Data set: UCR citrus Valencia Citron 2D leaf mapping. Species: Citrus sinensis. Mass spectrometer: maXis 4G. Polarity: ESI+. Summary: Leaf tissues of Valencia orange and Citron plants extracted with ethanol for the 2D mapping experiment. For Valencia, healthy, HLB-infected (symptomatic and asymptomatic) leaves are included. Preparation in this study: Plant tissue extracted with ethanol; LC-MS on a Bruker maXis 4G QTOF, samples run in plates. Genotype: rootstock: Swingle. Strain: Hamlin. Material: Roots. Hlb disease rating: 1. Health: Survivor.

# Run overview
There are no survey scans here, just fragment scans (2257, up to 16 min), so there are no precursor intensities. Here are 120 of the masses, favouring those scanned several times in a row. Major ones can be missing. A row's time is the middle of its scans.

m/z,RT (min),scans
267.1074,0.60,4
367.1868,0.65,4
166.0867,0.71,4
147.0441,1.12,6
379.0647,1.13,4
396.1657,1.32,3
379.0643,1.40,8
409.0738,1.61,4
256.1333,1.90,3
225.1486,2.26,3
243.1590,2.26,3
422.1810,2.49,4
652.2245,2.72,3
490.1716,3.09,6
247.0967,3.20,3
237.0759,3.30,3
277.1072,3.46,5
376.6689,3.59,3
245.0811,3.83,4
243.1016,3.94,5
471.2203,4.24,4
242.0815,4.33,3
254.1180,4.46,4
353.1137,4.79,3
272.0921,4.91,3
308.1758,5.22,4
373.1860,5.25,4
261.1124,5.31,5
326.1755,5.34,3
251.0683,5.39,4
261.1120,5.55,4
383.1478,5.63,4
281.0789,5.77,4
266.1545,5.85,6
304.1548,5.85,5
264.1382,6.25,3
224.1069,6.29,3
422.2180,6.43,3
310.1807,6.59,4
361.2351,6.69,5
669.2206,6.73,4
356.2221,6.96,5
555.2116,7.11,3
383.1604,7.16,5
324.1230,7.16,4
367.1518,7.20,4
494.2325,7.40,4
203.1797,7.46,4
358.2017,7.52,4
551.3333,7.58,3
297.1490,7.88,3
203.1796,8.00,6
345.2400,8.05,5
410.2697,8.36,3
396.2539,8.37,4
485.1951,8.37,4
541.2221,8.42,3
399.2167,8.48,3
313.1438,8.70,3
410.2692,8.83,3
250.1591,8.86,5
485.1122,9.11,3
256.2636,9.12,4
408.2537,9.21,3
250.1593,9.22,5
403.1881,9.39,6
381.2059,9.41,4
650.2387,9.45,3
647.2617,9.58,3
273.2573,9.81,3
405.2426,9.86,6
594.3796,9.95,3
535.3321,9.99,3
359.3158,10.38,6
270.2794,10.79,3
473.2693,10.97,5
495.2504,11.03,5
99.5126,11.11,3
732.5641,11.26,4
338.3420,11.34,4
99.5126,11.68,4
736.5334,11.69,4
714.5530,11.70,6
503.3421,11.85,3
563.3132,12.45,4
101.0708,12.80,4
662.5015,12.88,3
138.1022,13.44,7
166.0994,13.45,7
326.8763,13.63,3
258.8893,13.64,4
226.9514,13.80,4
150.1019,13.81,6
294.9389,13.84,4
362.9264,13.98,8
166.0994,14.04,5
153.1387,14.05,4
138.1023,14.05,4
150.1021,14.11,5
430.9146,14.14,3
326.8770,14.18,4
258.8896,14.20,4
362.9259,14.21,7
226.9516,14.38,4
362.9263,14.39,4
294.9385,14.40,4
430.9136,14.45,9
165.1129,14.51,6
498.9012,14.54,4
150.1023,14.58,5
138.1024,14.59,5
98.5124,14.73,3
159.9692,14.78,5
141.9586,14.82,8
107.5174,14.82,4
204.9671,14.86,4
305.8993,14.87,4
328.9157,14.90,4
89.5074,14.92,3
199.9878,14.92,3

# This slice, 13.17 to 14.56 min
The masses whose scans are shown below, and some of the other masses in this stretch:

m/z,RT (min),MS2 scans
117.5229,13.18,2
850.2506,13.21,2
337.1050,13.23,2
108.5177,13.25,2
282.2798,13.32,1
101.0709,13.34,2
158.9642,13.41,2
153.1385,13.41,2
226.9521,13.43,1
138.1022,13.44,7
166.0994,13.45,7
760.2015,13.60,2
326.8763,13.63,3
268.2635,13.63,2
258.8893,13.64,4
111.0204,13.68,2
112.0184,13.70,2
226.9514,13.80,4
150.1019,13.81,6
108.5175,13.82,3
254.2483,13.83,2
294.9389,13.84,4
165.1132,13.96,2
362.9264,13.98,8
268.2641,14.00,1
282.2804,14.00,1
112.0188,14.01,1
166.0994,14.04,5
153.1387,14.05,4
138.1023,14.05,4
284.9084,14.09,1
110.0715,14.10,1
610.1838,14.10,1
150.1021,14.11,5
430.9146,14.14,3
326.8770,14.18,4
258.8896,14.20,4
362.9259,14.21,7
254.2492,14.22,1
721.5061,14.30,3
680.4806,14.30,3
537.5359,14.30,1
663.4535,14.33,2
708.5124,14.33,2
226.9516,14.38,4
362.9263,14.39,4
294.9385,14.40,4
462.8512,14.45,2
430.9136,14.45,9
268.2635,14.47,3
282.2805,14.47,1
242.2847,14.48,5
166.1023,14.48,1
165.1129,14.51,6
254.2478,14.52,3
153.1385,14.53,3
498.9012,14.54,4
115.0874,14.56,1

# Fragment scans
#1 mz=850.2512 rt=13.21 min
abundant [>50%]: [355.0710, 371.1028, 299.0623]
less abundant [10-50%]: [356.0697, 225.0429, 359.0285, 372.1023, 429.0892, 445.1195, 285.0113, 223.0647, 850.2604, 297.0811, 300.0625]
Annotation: Reads as siloxane background ion.

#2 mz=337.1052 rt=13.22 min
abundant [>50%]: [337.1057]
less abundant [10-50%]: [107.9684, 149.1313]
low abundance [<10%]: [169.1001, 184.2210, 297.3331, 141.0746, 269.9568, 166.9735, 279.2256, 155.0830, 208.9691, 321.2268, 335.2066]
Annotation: Ranked ion formulas (unconfirmed): C13H22O8P+ 0.10. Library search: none.

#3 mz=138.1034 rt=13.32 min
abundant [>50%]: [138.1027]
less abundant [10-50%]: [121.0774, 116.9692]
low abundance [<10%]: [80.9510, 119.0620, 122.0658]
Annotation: Ion formula probably C7H12N3+. A better scan would help confirm this.

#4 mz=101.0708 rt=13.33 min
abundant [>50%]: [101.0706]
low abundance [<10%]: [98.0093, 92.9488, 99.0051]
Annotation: Ion formula probably C4H9N2O+. A better scan would help confirm this.

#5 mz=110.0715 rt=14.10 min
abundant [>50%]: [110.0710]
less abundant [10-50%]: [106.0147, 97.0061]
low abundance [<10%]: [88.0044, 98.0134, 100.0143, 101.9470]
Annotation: Likely formula C5H7N3 ([M+H]+, ion C5H8N3+).

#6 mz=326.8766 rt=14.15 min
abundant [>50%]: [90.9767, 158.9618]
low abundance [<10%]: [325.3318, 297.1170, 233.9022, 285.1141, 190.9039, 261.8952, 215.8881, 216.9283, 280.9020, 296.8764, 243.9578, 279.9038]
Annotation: Reads as inorganic or metal-containing ion. A better scan would help confirm this.

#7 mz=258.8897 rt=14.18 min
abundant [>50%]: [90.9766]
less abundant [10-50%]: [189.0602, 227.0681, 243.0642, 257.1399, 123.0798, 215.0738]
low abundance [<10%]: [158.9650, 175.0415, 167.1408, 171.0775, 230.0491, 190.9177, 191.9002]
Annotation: Likely salt cluster ion: CH5O4Cl2Na3K+. A better scan would help confirm this.

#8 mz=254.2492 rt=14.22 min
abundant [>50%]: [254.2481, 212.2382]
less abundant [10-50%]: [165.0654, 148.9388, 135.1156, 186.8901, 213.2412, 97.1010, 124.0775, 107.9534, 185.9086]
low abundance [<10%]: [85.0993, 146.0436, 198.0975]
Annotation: Ion formula probably C16H32NO+. A better scan would help confirm this.

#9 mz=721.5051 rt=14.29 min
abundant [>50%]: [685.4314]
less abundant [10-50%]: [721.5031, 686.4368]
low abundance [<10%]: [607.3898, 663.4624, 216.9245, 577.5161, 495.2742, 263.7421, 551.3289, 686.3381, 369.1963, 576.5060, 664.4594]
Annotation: Ion formula probably C44H70N2O4P+. This ion alone may not settle the call. Much of the strong signal is not assigned to this ion.

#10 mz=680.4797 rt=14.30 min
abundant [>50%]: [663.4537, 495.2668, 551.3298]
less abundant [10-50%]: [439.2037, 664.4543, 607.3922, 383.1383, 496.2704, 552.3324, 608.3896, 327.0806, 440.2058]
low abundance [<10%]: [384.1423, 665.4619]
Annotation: Ion formula probably C42H67NO4P+. Class: Organic phosphoric acids and derivatives.
Peak assignments:
663.4537 C42H64O4P+ (NH3 lost)
608.3896 C37H55NO4P+ (C5H12 lost)
607.3922 C38H56O4P+ (C4H11N lost)
551.3298 C34H48O4P+
495.2668 C30H40O4P+
439.2037 C26H32O4P+
383.1383 C22H24O4P+

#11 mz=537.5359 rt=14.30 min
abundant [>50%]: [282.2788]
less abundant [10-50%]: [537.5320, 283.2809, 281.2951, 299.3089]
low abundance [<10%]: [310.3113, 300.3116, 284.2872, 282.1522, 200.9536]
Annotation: Tentatively N-[2-(hexadecanoylamino)ethyl]hexadecanamide, CCCCCCCCCCCCCCCC(=O)NCCNC(=O)CCCCCCCCCCCCCCC or a related isomer (C34H68N2O2, [M+H]+). Class: Fatty Acyls. A better scan would help confirm this.
Peak assignments:
537.5320 C34H69N2O2+ precursor
282.2788 C18H36NO+
281.2951 C18H37N2+

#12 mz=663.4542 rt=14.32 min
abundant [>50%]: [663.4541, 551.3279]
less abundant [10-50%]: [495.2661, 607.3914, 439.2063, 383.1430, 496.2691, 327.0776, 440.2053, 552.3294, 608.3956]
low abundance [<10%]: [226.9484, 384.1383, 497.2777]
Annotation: Level 2: Tris(2,4-di-tert-butylphenyl)phosphate | C42H63O4P | [M+H]+ | CC(C)(C)c1ccc(OP(=O)(Oc2ccc(C(C)(C)C)cc2C(C)(C)C)Oc2ccc(C(C)(C)C)cc2C(C)(C)C)c(C(C)(C)C)c1. Belongs to Organic acids and derivatives / Organic phosphoric acids and derivatives.
Peak assignments:
663.4541 C42H64O4P+ precursor
607.3914 C38H56O4P+ (C4H8 lost)
551.3279 C34H48O4P+
497.2777 C30H42O4P+
495.2661 C30H40O4P+
439.2063 C26H32O4P+
383.1430 C22H24O4P+
327.0776 C18H16O4P+

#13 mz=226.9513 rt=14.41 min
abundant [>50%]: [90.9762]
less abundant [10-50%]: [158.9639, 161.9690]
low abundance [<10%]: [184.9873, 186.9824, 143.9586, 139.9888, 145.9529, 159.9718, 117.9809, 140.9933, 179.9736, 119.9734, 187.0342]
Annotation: Reads as salt cluster ion.

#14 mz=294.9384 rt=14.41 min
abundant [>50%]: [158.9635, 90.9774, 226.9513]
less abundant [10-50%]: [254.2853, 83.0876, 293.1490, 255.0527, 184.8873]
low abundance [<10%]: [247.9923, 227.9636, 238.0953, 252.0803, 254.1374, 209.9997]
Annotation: Reads as salt cluster ion.

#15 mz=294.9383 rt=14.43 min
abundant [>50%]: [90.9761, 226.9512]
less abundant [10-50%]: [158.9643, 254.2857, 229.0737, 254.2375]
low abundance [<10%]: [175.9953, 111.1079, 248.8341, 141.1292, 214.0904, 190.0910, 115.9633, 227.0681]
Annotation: Reads as salt cluster ion.

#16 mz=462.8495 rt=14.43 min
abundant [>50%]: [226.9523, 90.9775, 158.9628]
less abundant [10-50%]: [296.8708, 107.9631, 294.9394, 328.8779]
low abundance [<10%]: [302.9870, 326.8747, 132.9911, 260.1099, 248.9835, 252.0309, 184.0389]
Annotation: Reads as inorganic or metal-containing ion. A better scan would help confirm this.

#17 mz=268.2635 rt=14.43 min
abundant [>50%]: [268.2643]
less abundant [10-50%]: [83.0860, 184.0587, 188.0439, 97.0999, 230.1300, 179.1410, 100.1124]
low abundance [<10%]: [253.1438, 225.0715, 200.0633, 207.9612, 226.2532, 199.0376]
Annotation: Ion formula probably C17H34NO+. A better scan would help confirm this.

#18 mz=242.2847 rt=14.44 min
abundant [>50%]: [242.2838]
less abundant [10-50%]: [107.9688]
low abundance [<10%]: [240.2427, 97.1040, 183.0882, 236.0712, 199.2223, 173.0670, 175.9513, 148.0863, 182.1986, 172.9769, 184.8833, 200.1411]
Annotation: Ion formula probably C16H36N+.

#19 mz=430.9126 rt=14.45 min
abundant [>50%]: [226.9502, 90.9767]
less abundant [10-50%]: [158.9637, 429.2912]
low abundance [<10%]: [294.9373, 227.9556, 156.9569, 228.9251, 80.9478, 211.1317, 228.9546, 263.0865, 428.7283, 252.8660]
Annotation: Reads as salt cluster ion.

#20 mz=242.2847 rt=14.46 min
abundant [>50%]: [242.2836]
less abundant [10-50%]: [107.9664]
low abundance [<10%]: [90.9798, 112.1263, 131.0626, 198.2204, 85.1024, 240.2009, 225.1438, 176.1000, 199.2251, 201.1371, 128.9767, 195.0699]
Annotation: Ion formula probably C16H36N+.

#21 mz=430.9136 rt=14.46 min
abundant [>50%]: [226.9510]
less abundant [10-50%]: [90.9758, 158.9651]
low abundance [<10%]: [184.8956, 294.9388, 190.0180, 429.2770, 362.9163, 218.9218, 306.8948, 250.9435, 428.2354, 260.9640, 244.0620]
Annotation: Reads as salt cluster ion.

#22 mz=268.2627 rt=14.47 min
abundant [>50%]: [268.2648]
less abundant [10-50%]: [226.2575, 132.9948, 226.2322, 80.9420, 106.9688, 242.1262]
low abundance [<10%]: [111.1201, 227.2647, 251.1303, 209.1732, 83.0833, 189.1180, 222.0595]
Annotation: Ion formula probably C17H34NO+. A better scan would help confirm this.

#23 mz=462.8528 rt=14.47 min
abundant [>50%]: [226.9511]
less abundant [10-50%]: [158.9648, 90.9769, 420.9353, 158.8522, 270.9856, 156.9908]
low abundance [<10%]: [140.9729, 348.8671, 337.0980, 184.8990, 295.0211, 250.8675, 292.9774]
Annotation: Reads as inorganic or metal-containing ion. A better scan would help confirm this.

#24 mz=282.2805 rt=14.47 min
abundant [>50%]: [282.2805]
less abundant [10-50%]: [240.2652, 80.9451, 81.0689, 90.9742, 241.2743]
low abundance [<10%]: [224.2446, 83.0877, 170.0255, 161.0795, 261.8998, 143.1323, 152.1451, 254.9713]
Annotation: Ion formula probably C18H36NO+. A better scan would help confirm this.

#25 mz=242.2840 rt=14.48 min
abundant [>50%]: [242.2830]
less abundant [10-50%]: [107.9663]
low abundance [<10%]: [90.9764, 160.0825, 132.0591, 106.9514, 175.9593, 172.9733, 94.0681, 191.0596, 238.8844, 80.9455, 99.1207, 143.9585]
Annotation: Ion formula probably C16H36N+.

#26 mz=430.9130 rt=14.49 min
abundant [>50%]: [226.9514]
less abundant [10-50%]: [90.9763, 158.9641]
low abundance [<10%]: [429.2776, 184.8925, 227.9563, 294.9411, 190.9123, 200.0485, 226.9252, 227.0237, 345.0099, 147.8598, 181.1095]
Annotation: Reads as salt cluster ion.

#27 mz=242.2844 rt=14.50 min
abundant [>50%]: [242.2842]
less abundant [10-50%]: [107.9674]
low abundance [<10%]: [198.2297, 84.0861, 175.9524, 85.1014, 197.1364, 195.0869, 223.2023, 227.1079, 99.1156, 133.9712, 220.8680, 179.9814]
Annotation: Ion formula probably C16H36N+.

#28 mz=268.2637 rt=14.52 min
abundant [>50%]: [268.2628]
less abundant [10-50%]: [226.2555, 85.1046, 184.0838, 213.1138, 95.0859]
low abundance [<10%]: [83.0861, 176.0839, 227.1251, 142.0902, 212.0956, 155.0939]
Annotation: Ion formula probably C17H34NO+.

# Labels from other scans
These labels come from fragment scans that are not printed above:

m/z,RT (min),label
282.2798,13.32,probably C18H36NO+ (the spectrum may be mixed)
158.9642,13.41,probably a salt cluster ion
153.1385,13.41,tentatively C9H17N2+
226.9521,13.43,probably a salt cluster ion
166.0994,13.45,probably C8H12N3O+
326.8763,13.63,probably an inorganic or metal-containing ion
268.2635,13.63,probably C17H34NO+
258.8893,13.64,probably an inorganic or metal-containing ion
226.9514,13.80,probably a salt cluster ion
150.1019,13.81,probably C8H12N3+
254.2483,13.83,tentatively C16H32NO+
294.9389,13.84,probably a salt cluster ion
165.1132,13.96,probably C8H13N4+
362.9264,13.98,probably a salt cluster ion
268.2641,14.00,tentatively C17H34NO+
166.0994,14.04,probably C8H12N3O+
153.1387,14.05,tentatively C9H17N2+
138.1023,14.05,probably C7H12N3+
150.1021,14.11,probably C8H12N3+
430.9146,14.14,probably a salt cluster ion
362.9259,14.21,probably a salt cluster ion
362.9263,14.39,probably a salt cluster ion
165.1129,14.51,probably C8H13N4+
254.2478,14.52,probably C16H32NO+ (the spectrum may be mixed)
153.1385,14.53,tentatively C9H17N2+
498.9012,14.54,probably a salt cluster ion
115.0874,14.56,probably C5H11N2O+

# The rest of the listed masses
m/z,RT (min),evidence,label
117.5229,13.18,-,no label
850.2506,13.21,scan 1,probably a siloxane background ion
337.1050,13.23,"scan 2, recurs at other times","no label (perhaps background, or a peak's tail)"
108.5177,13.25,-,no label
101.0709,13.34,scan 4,tentatively C4H9N2O+
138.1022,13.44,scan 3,tentatively C7H12N3+
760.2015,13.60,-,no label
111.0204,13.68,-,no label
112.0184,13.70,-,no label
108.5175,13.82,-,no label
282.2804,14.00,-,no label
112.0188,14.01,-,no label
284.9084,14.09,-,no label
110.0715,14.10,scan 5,probably C5H7N3 [M+H]+
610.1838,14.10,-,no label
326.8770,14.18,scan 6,probably an inorganic or metal-containing ion
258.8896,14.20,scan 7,probably a salt cluster ion
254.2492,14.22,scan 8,tentatively C16H32NO+
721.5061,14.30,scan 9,tentatively C44H70N2O4P+ (the spectrum may be mixed)
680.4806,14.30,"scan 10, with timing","probably [M+NH4]+ of the molecule that gives 663.4535 (putatively Tris(2,4-di-tert-butylphenyl)phosphate), usually a lab contaminant"
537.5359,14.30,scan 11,"tentatively N-[2-(hexadecanoylamino)ethyl]hexadecanamide or an isomer, C34H68N2O2 [M+H]+, usually a lab contaminant"
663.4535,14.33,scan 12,"putatively Tris(2,4-di-tert-butylphenyl)phosphate, C42H63O4P [M+H]+, usually a lab contaminant"
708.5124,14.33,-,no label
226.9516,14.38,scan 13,probably a salt cluster ion
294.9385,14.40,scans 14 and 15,probably a salt cluster ion
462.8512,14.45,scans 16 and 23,probably an inorganic or metal-containing ion
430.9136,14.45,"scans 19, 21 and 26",probably a salt cluster ion
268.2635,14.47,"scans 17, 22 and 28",tentatively C17H34NO+
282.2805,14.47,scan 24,tentatively C18H36NO+
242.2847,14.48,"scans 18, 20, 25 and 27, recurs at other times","tentatively C16H36N+ (perhaps background, or a peak's tail)"
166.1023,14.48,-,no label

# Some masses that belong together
- At 14.33 min, 2 masses probably come from one molecule, putatively Tris(2,4-di-tert-butylphenyl)phosphate (C42H63O4P), usually a lab contaminant: 663.4535 [M+H]+ and 680.4806 [M+NH4]+.